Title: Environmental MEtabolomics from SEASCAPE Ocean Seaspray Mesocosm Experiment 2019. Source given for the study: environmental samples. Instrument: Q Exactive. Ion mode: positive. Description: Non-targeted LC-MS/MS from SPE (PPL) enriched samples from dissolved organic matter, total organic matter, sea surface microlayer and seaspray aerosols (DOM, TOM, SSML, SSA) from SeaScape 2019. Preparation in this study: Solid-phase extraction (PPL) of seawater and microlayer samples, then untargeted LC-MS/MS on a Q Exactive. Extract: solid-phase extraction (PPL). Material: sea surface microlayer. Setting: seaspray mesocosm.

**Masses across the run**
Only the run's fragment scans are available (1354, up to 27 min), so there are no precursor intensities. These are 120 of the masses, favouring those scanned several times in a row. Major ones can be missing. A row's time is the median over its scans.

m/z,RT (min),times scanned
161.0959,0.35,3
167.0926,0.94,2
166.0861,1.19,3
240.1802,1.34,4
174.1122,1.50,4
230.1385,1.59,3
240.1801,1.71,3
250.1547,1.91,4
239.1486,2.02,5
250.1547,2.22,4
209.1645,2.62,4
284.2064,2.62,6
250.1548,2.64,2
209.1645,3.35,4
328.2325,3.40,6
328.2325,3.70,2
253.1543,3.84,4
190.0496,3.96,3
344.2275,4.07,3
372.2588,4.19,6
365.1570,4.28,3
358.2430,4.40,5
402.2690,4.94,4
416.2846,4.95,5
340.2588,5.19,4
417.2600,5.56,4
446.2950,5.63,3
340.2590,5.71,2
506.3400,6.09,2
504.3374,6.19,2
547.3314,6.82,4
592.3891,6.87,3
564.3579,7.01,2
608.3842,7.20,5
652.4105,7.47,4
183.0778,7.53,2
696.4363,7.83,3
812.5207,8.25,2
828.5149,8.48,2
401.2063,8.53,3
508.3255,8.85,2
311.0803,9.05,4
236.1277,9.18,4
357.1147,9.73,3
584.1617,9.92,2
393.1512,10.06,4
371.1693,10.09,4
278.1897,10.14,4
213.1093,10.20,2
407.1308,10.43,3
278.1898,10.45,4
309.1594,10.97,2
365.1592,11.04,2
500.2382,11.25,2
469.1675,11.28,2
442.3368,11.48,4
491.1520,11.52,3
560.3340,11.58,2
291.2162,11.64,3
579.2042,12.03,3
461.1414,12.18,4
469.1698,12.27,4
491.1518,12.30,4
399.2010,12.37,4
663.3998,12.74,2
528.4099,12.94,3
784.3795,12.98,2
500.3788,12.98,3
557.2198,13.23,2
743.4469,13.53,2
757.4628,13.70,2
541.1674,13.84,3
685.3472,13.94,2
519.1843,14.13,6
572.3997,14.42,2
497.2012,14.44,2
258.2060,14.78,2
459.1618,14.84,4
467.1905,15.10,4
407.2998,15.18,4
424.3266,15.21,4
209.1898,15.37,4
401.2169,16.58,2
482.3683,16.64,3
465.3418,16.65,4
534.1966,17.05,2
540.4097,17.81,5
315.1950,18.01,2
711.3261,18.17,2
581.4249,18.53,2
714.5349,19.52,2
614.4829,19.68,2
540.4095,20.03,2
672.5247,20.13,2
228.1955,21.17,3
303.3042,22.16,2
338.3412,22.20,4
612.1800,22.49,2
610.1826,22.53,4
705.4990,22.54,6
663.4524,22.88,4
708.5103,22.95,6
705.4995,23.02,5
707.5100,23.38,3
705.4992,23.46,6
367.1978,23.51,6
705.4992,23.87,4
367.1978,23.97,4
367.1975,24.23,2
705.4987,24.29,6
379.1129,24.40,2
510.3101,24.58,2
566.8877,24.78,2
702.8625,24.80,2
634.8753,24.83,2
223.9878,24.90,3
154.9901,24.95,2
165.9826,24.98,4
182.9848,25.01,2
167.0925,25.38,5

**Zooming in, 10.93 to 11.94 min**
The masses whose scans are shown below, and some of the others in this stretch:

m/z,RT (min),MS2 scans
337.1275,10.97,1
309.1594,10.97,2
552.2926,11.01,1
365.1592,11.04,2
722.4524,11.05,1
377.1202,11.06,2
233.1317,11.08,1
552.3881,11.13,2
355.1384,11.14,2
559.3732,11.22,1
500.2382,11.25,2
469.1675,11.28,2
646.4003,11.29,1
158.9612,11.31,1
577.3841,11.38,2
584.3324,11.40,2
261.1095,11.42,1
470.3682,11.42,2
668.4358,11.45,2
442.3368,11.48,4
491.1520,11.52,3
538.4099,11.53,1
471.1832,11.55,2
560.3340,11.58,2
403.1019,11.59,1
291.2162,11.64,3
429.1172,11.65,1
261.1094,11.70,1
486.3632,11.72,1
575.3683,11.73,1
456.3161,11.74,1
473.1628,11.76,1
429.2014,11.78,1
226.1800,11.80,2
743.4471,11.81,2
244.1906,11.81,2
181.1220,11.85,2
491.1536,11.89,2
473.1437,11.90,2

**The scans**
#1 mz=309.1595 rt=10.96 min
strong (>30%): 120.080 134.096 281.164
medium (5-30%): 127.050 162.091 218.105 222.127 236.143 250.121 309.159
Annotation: Likely formula C19H20N2O2 ([M+H]+, ion C19H21N2O2+). Estimated probability 0.99. Class: Carboxylic acids and derivatives.
Possible structures for C19H20N2O2 [M+H]+ (probability):
3,6-dibenzyl-1-methylpiperazine-2,5-dione, CN1C(=O)C(Cc2ccccc2)NC(=O)C1Cc1ccccc1 (in silico): 0.16
CN1C(=O)C2CC3C=CC=CC3N2C(=O)C1Cc1ccccc1 (in silico): 0.03
other: 0.81
Fragment ions:
m/z 309.159 C19H21N2O2+ precursor
m/z 281.164 C18H21N2O+
m/z 250.121 C17H16NO+
m/z 236.143 C17H18N+
m/z 222.127 C16H16N+
m/z 218.105 C12H14N2O2+•
m/z 162.091 C10H12NO+
m/z 134.096 C9H12N+
m/z 127.050 C5H7N2O2+
m/z 120.080 C8H10N+

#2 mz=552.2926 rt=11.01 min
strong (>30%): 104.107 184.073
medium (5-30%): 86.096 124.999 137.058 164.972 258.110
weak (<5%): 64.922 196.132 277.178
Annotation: Fragments with one fitting formula: 104.107 C5H14NO+, 86.096 C5H12N+. No confident formula. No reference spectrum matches.

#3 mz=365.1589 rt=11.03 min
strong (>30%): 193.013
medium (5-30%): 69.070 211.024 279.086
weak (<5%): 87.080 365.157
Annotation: Ion formula probably C19H25O7+. Estimated probability 0.83.
Fragment ions:
m/z 365.157 C19H25O7+ precursor
m/z 279.086 C14H15O6+
m/z 211.024 C9H7O6+
m/z 193.013 C9H5O5+
m/z 87.080 C5H11O+
m/z 69.070 C5H9+

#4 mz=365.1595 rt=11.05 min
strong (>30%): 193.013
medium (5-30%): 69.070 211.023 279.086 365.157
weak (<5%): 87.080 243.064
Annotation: Ion formula probably C19H25O7+. Estimated probability 0.83.
Fragment ions:
m/z 365.157 C19H25O7+ precursor
m/z 279.086 C14H15O6+
m/z 211.023 C9H7O6+
m/z 193.013 C9H5O5+
m/z 69.070 C5H9+

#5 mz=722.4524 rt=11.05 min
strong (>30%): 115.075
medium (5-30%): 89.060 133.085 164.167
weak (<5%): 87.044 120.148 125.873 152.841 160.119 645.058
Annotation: Fragments with one fitting formula: 133.085 C6H13O3+, 115.075 C6H11O2+, 89.060 C4H9O2+. No confident formula. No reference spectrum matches.

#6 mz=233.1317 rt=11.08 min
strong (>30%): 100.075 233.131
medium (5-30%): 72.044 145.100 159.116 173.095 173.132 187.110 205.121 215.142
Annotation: Fragments with one fitting formula: 100.075 C5H10NO+, 72.044 C3H6NO+. No confident formula. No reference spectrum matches.

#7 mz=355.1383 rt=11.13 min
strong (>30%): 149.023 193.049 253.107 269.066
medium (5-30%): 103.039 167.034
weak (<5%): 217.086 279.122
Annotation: Likely formula C17H22O8 ([M+H]+, ion C17H23O8+). Estimated probability 0.89. Class: Benzene and substituted derivatives.
Fragment ions:
m/z 279.122 C15H19O5+
m/z 269.066 C12H13O7+
m/z 253.107 C13H17O5+
m/z 193.049 C10H9O4+
m/z 167.034 C8H7O4+
m/z 149.023 C8H5O3+
m/z 103.039 C4H7O3+

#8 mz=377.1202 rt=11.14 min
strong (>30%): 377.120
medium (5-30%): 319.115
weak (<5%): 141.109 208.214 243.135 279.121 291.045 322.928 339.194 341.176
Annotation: Comes out with scan 7, and the two masses fit one molecule, C17H22O8, as [M+H]+ there and [M+Na]+ here. So this ion is probably C17H22NaO8+.
Possible structures for C17H22O8 [M+Na]+ (probability):
Fusarenon X, CC(=O)OC1C(O)C2OC3C=C(C)C(=O)C(O)C3(CO)C1(C)C21CO1: 0.10
other: 0.90
Fragment ions:
m/z 377.120 C17H22NaO8+ precursor
m/z 319.115 C15H20NaO6+
m/z 279.121 C15H19O5+
m/z 243.135 C14H20NaO2+

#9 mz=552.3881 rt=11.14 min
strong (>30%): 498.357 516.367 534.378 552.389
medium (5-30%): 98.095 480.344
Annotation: Ion formula C31H54NO7+; adduct and structure open. Estimated probability 0.99.
Fragment ions:
m/z 552.389 C31H54NO7+ precursor
m/z 534.378 C31H52NO6+
m/z 516.367 C31H50NO5+
m/z 498.357 C31H48NO4+
m/z 480.344 C28H48O6+•
m/z 98.095 C6H12N+

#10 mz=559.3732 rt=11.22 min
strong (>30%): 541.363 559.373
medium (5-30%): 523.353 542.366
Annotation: Ion formula probably C32H51N2O6+. Estimated probability 0.57.
Possible structures for C32H50N2O6 [M+H]+ (probability):
CC1CC(C)CC(C)C(O)C(C#N)=CC=CCC(C2CCCC2C(=O)N2CCOCC2)OC(=O)CC(O)C(C)C1: 0.12
CC1(C)CC(C(CC(=O)O)NC(=O)CON=C2C=C3CCC4C(CCC5(C)C4CCC5(C)O)C3(C)CC2)CCO1: 0.04
other: 0.84
Fragment ions:
m/z 559.373 C32H51N2O6+ precursor
m/z 541.363 C32H49N2O5+
m/z 523.353 C32H47N2O4+

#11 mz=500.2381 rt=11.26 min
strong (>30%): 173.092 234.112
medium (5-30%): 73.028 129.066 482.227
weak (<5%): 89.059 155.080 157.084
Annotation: Ion formula probably C26H34N3O7+. Estimated probability 0.66.
Fragment ions:
m/z 482.227 C26H32N3O6+
m/z 234.112 C13H16NO3+
m/z 173.092 C7H13N2O3+
m/z 129.066 C5H9N2O2+
m/z 73.028 C3H5O2+

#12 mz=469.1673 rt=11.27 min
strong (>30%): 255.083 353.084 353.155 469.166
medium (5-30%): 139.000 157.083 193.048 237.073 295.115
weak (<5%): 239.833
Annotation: Likely formula C20H30O11 ([M+Na]+, ion C20H30NaO11+). Estimated probability 0.94.
Fragment ions:
m/z 469.166 C20H30NaO11+ precursor
m/z 353.084 C14H18NaO9+
m/z 295.115 C13H20NaO6+
m/z 255.083 C10H16NaO6+
m/z 237.073 C10H14NaO5+
m/z 193.048 C10H9O4+
m/z 157.083 C6H14NaO3+
m/z 139.000 C4H4NaO4+

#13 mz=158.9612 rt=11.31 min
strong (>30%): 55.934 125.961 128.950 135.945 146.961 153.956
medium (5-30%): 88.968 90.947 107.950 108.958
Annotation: Likely inorganic or metal-containing ion. Estimated probability 0.80.

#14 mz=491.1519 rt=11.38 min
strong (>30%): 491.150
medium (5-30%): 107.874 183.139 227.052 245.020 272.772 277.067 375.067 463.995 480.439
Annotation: Ion formula probably C22H28NaO11+.

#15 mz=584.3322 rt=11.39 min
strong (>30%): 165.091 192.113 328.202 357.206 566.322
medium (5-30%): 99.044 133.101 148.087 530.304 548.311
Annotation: Ion formula C32H46N3O7+; adduct and structure open. Estimated probability 0.93.
Possible structures for C32H45N3O7 [M+H]+ (probability):
CCNC(CCC1=CCNC(N)=C1)COc1cc(C2CC(O)CC(CCc3ccc(O)c(OC)c3)O2)cc(OC)c1O: 0.10
other: 0.90
Fragment ions:
m/z 566.322 C32H44N3O6+
m/z 548.311 C32H42N3O5+
m/z 357.206 C22H29O4+
m/z 328.202 C21H28O3+•
m/z 192.113 C10H14N3O+
m/z 165.091 C10H13O2+
m/z 148.087 C8H10N3+
m/z 133.101 C10H13+
m/z 99.044 C5H7O2+

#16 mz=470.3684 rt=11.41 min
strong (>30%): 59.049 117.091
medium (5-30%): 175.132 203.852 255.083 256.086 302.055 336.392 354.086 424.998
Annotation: Likely formula C23H48O8 ([M+NH4]+, ion C23H52NO8+). Estimated probability 0.92. Class: Organooxygen compounds.
Possible structures for C23H48O8 [M+NH4]+ (probability):
CCOC(C)COC(C)COC(C)COC(C)COC(C)COC(C)COC(C)CO: 0.24
CCOCC(C)OCC(C)OCC(C)OCC(C)OCC(C)OCC(C)OCC(C)O: 0.15
other: 0.61
Fragment ions:
m/z 175.132 C9H19O3+
m/z 117.091 C6H13O2+
m/z 59.049 C3H7O+

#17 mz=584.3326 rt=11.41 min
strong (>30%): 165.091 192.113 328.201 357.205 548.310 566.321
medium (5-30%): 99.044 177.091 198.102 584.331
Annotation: Ion formula C32H46N3O7+; adduct and structure open. Estimated probability 0.93.
Possible structures for C32H45N3O7 [M+H]+ (probability):
CCNC(CCC1=CCNC(N)=C1)COc1cc(C2CC(O)CC(CCc3ccc(O)c(OC)c3)O2)cc(OC)c1O: 0.10
other: 0.90
Fragment ions:
m/z 584.331 C32H46N3O7+ precursor
m/z 566.321 C32H44N3O6+
m/z 548.310 C32H42N3O5+
m/z 357.205 C22H29O4+
m/z 328.201 C19H26N3O2+
m/z 198.102 C12H12N3+
m/z 192.113 C10H14N3O+
m/z 177.091 C11H13O2+
m/z 165.091 C10H13O2+
m/z 99.044 C5H7O2+

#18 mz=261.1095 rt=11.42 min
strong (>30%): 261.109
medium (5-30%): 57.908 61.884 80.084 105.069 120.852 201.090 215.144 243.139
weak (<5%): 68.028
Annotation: Ion formula probably C13H18NaO4+. This scan alone may not settle the call.

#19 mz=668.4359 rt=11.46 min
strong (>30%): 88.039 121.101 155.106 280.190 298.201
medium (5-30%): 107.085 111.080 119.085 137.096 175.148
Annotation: Ion formula probably C36H62NO10+. Estimated probability 0.85.
Fragment ions:
m/z 298.201 C16H28NO4+
m/z 280.190 C16H26NO3+
m/z 175.148 C13H19+
m/z 155.106 C9H15O2+
m/z 137.096 C9H13O+
m/z 121.101 C9H13+
m/z 119.085 C9H11+
m/z 111.080 C7H11O+
m/z 107.085 C8H11+
m/z 88.039 C3H6NO2+

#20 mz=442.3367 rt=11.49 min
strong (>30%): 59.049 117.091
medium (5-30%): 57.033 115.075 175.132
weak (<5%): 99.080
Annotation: [M+NH4]+ of C21H44O8, probably PPG (7), CC(O)COC(C)COC(C)COC(C)COC(C)COC(C)COC(C)CO. Estimated probability 0.86. Class: Organooxygen compounds.
Possible structures for C21H44O8 [M+NH4]+ (probability):
PPG (7), CC(O)COC(C)COC(C)COC(C)COC(C)COC(C)COC(C)CO: 0.86
CC(O)COCC(C)OCC(C)OCC(C)OCC(C)OCC(C)OCC(C)O: 0.03
other: 0.11
Fragment ions:
m/z 175.132 C9H19O3+
m/z 117.091 C6H13O2+
m/z 115.075 C6H11O2+
m/z 99.080 C6H11O+
m/z 59.049 C3H7O+
m/z 57.033 C3H5O+

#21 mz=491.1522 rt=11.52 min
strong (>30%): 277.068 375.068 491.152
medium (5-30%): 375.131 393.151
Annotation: Likely formula C22H28O11 ([M+Na]+, ion C22H28NaO11+). Estimated probability 0.97.
Fragment ions:
m/z 491.152 C22H28NaO11+ precursor
m/z 393.151 C18H26NaO8+
m/z 375.068 C16H16NaO9+
m/z 277.068 C12H14NaO6+

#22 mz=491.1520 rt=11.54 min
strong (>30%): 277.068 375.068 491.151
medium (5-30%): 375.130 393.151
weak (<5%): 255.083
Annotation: Likely formula C22H28O11 ([M+Na]+, ion C22H28NaO11+). Estimated probability 0.97.
Fragment ions:
m/z 491.151 C22H28NaO11+ precursor
m/z 393.151 C18H26NaO8+
m/z 375.068 C16H16NaO9+
m/z 277.068 C12H14NaO6+

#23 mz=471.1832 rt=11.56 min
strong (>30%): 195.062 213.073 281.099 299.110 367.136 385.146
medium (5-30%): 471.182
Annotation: [M+Na]+ of C20H32O11, probably CC(O)CC(=O)OC(C)CC(=O)OC(C)CC(=O)OC(C)CC(=O)OC(C)CC(=O)O. Estimated probability 0.78. Class: Carboxylic acids and derivatives.
Possible structures for C20H32O11 [M+Na]+ (probability):
CC(O)CC(=O)OC(C)CC(=O)OC(C)CC(=O)OC(C)CC(=O)OC(C)CC(=O)O: 0.78
other: 0.22
Fragment ions:
m/z 471.182 C20H32NaO11+ precursor
m/z 385.146 C16H26NaO9+
m/z 367.136 C16H24NaO8+
m/z 299.110 C12H20NaO7+
m/z 281.099 C12H18NaO6+
m/z 213.073 C8H14NaO5+
m/z 195.062 C8H12NaO4+

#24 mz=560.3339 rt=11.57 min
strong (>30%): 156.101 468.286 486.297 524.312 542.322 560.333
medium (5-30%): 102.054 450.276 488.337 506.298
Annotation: Precursor loses H2O to 542.322, 2 H2O to 524.312. Fragments with one fitting formula: 156.101 C8H14NO2+, 102.054 C4H8NO2+. Ranked ion formulas (unconfirmed): C33H47NNaO5+, score 0.11. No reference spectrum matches.

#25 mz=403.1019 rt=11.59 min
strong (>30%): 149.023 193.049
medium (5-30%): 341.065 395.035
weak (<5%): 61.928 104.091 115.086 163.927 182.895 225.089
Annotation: Likely formula C20H18O9 ([M+H]+, ion C20H19O9+). Estimated probability 0.98.
Possible structures for C20H18O9 [M+H]+ (probability):
O=C(O)c1ccc(C(=O)OCCOC(=O)c2ccc(C(=O)OCCO)cc2)cc1: 0.25
O=C(O)c1ccccc1C(=O)OCCOCCOC(=O)c1ccccc1C(=O)O: 0.05
O=C(O)c1ccccc1C(=O)OCCOC(=O)c1ccccc1C(=O)OCCO (in silico): 0.03
other: 0.67
Fragment ions:
m/z 341.065 C18H13O7+
m/z 225.089 C15H13O2+
m/z 193.049 C10H9O4+
m/z 149.023 C8H5O3+

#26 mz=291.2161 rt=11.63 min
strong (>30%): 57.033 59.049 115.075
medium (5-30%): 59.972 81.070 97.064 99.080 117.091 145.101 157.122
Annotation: Tentatively C=CCOCC(C)OCC(C)OCC(C)OCC(C)O or a related isomer (C15H30O5, [M+H]+). Estimated probability 0.51.
Possible structures for C15H30O5 [M+H]+ (probability):
C=CCOCC(C)OCC(C)OCC(C)OCC(C)O: 0.40
2-[2-[2-(2-prop-2-enoxypropoxy)propoxy]propoxy]propan-1-ol, C=CCOC(C)COC(C)COC(C)COC(C)CO: 0.18
other: 0.42
Fragment ions:
m/z 157.122 C9H17O2+
m/z 145.101 C11H13+
m/z 117.091 C6H13O2+
m/z 115.075 C6H11O2+
m/z 99.080 C6H11O+
m/z 97.064 C6H9O+
m/z 81.070 C6H9+
m/z 59.049 C3H7O+
m/z 57.033 C3H5O+

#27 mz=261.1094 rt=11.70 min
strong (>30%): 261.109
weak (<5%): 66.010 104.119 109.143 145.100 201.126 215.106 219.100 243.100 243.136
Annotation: Ion formula probably C13H18NaO4+. This scan alone may not settle the call.

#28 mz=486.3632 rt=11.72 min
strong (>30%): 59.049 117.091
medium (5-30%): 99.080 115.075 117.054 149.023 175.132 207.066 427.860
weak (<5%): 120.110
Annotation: Fragments with one fitting formula: 117.091 C6H13O2+, 117.054 C5H9O3+, 115.075 C6H11O2+, 99.080 C6H11O+, 59.049 C3H7O+. No confident formula. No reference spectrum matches.

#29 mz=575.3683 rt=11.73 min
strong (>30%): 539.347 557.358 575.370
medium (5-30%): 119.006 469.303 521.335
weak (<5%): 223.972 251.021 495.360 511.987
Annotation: Ion formula probably C32H51N2O7+. Estimated probability 0.63.
Fragment ions:
m/z 575.370 C32H51N2O7+ precursor
m/z 557.358 C32H49N2O6+
m/z 539.347 C32H47N2O5+
m/z 521.335 C32H45N2O4+
m/z 469.303 C28H41N2O4+

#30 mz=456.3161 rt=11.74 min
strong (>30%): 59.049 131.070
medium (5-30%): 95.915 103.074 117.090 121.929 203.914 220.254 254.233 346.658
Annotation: Likely formula C21H42O9 ([M+NH4]+, ion C21H46NO9+). This scan alone may not settle the call. Estimated probability 0.89.
Possible structures for C21H42O9 [M+NH4]+ (probability):
CC(O)COC(C)COC(C)COC(C)COC(C)COC(C)COC(C)C(=O)O (in silico): 0.11
CC(O)COC(C)COC(C)COC(C)COC(C)COC(C)COCCC(=O)O: 0.04
other: 0.85
Fragment ions:
m/z 131.070 C6H11O3+
m/z 117.090 C6H13O2+
m/z 103.074 C5H11O2+
m/z 59.049 C3H7O+

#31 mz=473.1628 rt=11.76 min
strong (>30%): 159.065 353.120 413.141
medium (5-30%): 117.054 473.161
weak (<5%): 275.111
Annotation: Tentatively CC(=O)OCC(COC(C)=O)OCC(COC(COC(C)=O)COC(C)=O)OC(C)=O or a related isomer (C19H30O12, [M+Na]+). Estimated probability 0.51. Class: Carboxylic acids and derivatives.
Possible structures for C19H30O12 [M+Na]+ (probability):
CC(=O)OCC(COC(C)=O)OCC(COC(COC(C)=O)COC(C)=O)OC(C)=O: 0.23
CC(=O)OCC(COCC(COC(C)=O)OC(COC(C)=O)COC(C)=O)OC(C)=O: 0.12
CC(=O)OCC(COCC(COCC(COC(C)=O)OC(C)=O)OC(C)=O)OC(C)=O (in silico): 0.03
CC(=O)OCC(COCC(COC(C)=O)OC(C)=O)OCC(COC(C)=O)OC(C)=O (in silico): 0.03
other: 0.59
Fragment ions:
m/z 473.161 C19H30NaO12+ precursor
m/z 413.141 C17H26NaO10+
m/z 353.120 C15H22NaO8+
m/z 159.065 C7H11O4+
m/z 117.054 C5H9O3+

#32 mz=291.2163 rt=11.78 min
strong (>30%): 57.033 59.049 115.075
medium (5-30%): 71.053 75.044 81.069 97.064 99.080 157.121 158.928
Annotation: Tentatively C=CCOCC(C)OCC(C)OCC(C)OCC(C)O or a related isomer (C15H30O5, [M+H]+). Estimated probability 0.51.
Possible structures for C15H30O5 [M+H]+ (probability):
C=CCOCC(C)OCC(C)OCC(C)OCC(C)O: 0.40
2-[2-[2-(2-prop-2-enoxypropoxy)propoxy]propoxy]propan-1-ol, C=CCOC(C)COC(C)COC(C)COC(C)CO: 0.18
other: 0.42
Fragment ions:
m/z 157.121 C9H17O2+
m/z 115.075 C6H11O2+
m/z 99.080 C6H11O+
m/z 97.064 C6H9O+
m/z 81.069 C6H9+
m/z 75.044 C3H7O2+
m/z 59.049 C3H7O+
m/z 57.033 C3H5O+

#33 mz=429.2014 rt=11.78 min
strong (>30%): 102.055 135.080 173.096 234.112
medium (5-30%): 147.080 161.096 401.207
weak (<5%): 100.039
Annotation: Likely formula C23H28N2O6 ([M+H]+, ion C23H29N2O6+). Estimated probability 0.83.
Possible structures for C23H28N2O6 [M+H]+ (probability):
CC(C)(c1ccc(OCC(O)CNC=O)cc1)c1ccc(OCC2CNC(=O)O2)cc1 (in silico): 0.15
other: 0.85
Fragment ions:
m/z 401.207 C22H29N2O5+
m/z 234.112 C13H16NO3+
m/z 173.096 C12H13O+
m/z 161.096 C11H13O+
m/z 147.080 C10H11O+
m/z 135.080 C9H11O+
m/z 102.055 C4H8NO2+

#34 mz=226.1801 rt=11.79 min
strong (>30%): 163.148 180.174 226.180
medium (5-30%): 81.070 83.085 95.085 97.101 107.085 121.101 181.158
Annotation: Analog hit: Brassylic acid | O=C(O)CCCCCCCCCCCC(=O)O | [M+H-H2O]+ | delta -0.9840 | +HN -O. 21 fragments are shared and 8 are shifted. That gives C13H24NO2+. The link is tentative.
Fragment ions:
m/z 226.180 C13H24NO2+ precursor
m/z 181.158 C12H21O+
m/z 180.174 C12H22N+
m/z 163.148 C12H19+
m/z 121.101 C9H13+
m/z 107.085 C8H11+
m/z 97.101 C7H13+
m/z 95.085 C7H11+
m/z 83.085 C6H11+
m/z 81.070 C6H9+

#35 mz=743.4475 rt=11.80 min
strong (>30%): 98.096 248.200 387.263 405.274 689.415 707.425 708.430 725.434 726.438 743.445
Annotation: Precursor loses 2 H2O to 707.425, 3 H2O to 689.415. Fragments with one fitting formula: 98.096 C6H12N+. No confident formula. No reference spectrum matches.

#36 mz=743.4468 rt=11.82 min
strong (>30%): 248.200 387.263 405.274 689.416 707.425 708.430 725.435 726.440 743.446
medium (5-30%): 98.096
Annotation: Precursor loses H2O to 725.435, 2 H2O to 707.425, 3 H2O to 689.416. Ranked ion formulas (unconfirmed): C41H63N2O10+, score 0.68. If right, neutral C41H62N2O10, [M+H]+. Under C41H63N2O10+: assigned product ions: 725.435 C41H61N2O9+, 707.425 C41H59N2O8+, 689.416 C41H57N2O7+, 405.274 C23H37N2O4+, 387.263 C23H35N2O3+, 248.200 C16H26NO+, 98.096 C6H12N+. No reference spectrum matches.

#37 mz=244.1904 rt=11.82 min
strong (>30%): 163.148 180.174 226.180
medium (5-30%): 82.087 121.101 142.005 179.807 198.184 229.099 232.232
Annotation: [M+H]+ of C13H25NO3; probably N-Undecanoylglycine, CCCCCCCCCCC(=O)NCC(=O)O or a near isomer. Estimated probability 0.77.
Fragment ions:
m/z 226.180 C13H24NO2+
m/z 198.184 C12H24NO+
m/z 180.174 C12H22N+
m/z 163.148 C12H19+
m/z 121.101 C9H13+

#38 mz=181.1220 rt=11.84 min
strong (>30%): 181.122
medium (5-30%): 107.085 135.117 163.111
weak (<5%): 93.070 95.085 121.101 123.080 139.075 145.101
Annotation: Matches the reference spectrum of Dihydroactinidiolide. Formula C11H16O2, ion [M+H]+, structure CC1(C)CCCC2(C)OC(=O)C=C12. Regioisomers cannot be ruled out by MS2.
Fragment ions:
m/z 181.122 C11H17O2+ precursor
m/z 163.111 C11H15O+
m/z 145.101 C11H13+
m/z 139.075 C8H11O2+
m/z 135.117 C10H15+
m/z 123.080 C8H11O+
m/z 121.101 C9H13+
m/z 107.085 C8H11+
m/z 95.085 C7H11+
m/z 93.070 C7H9+

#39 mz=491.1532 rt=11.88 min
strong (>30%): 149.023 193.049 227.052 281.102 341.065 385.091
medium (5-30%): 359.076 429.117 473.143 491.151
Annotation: Ion formula probably C22H28NaO11+. Another ion of the same compound would help confirm this. Estimated probability 0.73.
Fragment ions:
m/z 491.151 C22H28NaO11+ precursor
m/z 385.091 C20H17O8+
m/z 281.102 C14H17O6+
m/z 227.052 C8H12NaO6+
m/z 193.049 C10H9O4+
m/z 149.023 C8H5O3+

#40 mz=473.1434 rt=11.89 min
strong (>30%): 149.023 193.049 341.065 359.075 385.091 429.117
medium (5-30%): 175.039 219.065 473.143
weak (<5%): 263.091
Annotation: Ion formula C24H25O10+; adduct and structure open. Estimated probability 0.96. Class: Carboxylic acids and derivatives.
Fragment ions:
m/z 473.143 C24H25O10+ precursor
m/z 429.117 C22H21O9+
m/z 385.091 C20H17O8+
m/z 359.075 C18H15O8+
m/z 341.065 C18H13O7+
m/z 263.091 C14H15O5+
m/z 219.065 C12H11O4+
m/z 193.049 C10H9O4+
m/z 175.039 C10H7O3+
m/z 149.023 C8H5O3+

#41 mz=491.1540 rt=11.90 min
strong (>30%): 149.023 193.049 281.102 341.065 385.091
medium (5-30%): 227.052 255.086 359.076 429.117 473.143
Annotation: Tentatively O=C(OCCO)c1ccc(C(=O)OCCOC(=O)c2ccc(C(=O)OCCOCCO)cc2)cc1 or a related isomer (C24H26O11, [M+H]+). Estimated probability 0.52.
Possible structures for C24H26O11 [M+H]+ (probability):
O=C(OCCO)c1ccc(C(=O)OCCOC(=O)c2ccc(C(=O)OCCOCCO)cc2)cc1: 0.24
other: 0.76
Fragment ions:
m/z 473.143 C24H25O10+
m/z 429.117 C22H21O9+
m/z 385.091 C20H17O8+
m/z 359.076 C18H15O8+
m/z 341.065 C18H13O7+
m/z 281.102 C14H17O6+
m/z 255.086 C12H15O6+
m/z 193.049 C10H9O4+
m/z 149.023 C8H5O3+

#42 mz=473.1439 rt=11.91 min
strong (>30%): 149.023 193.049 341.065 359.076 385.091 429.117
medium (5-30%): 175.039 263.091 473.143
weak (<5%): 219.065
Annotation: Appears at about the same time as scan 41, and the two masses fit one molecule, C24H26O11, as [M+H]+ there and [M+H-H2O]+ here. Going by this scan only: Tentatively O=C1OCCOCCOC(=O)c2cccc(c2)C(=O)OCCOCCOC(=O)c2cccc1c2 or a related isomer (C24H24O10, [M+H]+). Estimated probability 0.52. Class: Carboxylic acids and derivatives.
Fragment ions:
m/z 473.143 C24H25O10+ precursor
m/z 429.117 C22H21O9+
m/z 385.091 C20H17O8+
m/z 359.076 C18H15O8+
m/z 341.065 C18H13O7+
m/z 263.091 C14H15O5+
m/z 219.065 C12H11O4+
m/z 193.049 C10H9O4+
m/z 175.039 C10H7O3+
m/z 149.023 C8H5O3+

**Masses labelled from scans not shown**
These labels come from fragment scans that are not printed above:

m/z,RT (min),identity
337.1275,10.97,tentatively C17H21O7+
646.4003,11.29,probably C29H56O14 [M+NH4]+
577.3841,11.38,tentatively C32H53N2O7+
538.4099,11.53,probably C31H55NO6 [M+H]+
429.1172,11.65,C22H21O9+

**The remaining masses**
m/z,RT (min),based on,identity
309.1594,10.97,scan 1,probably C19H20N2O2 [M+H]+
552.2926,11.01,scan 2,not assigned
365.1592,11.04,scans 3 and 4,tentatively C19H25O7+
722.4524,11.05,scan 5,not assigned
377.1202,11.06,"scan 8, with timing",probably [M+Na]+ of the molecule that gives 355.1384 (C17H22O8)
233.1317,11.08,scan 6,not assigned
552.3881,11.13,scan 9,C31H54NO7+
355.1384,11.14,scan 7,probably C17H22O8 [M+H]+
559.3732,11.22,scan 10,tentatively C32H51N2O6+
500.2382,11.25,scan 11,tentatively C26H34N3O7+
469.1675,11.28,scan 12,probably C20H30O11 [M+Na]+
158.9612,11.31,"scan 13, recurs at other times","probably an inorganic or metal-containing ion (perhaps background, or a peak's tail)"
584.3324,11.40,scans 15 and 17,C32H46N3O7+
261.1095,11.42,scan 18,tentatively C13H18NaO4+
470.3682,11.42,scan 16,probably C23H48O8 [M+NH4]+
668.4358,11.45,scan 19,tentatively C36H62NO10+
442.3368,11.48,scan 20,"likely PPG (7), C21H44O8 [M+NH4]+, usually a lab contaminant"
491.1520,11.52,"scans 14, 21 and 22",probably C22H28O11 [M+Na]+
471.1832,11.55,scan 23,"likely CC(O)CC(=O)OC(C)CC(=O)OC(C)CC(=O)OC(C)CC(=O)OC(C)CC(=O)O, C20H32O11 [M+Na]+"
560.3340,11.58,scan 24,not assigned
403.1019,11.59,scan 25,probably C20H18O9 [M+H]+
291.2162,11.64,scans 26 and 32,"tentatively C=CCOCC(C)OCC(C)OCC(C)OCC(C)O or an isomer, C15H30O5 [M+H]+, usually a lab contaminant"
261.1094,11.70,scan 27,tentatively C13H18NaO4+
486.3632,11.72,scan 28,not assigned
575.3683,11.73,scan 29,tentatively C32H51N2O7+
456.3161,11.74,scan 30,probably C21H42O9 [M+NH4]+
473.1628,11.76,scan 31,"tentatively CC(=O)OCC(COC(C)=O)OCC(COC(COC(C)=O)COC(C)=O)OC(C)=O or an isomer, C19H30O12 [M+Na]+, usually a lab contaminant"
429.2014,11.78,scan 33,probably C23H28N2O6 [M+H]+
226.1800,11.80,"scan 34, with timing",probably [M+H-H2O]+ of the molecule that gives 244.1906 (likely N-Undecanoylglycine or an isomer)
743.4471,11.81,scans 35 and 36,not assigned
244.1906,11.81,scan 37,"likely N-Undecanoylglycine or an isomer, C13H25NO3 [M+H]+"
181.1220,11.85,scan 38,"putatively Dihydroactinidiolide, C11H16O2 [M+H]+"
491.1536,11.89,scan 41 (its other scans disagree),"tentatively O=C(OCCO)c1ccc(C(=O)OCCOC(=O)c2ccc(C(=O)OCCOCCO)cc2)cc1 or an isomer, C24H26O11 [M+H]+, usually a lab contaminant"
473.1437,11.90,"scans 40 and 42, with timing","tentatively O=C1OCCOCCOC(=O)c2cccc(c2)C(=O)OCCOCCOC(=O)c2cccc1c2 or an isomer, C24H24O10 [M+H]+, usually a lab contaminant, though it may just be [M+H-H2O]+ of the molecule that gives 491.1536 (C24H26O11), usually a lab contaminant"

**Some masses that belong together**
- At 11.14 min, 2 masses probably come from one molecule, C17H22O8: 355.1384 [M+H]+ and 377.1202 [M+Na]+.
- At 11.81 min, 2 masses probably come from one molecule, likely N-Undecanoylglycine or an isomer (C13H25NO3): 244.1906 [M+H]+ and 226.1800 [M+H-H2O]+.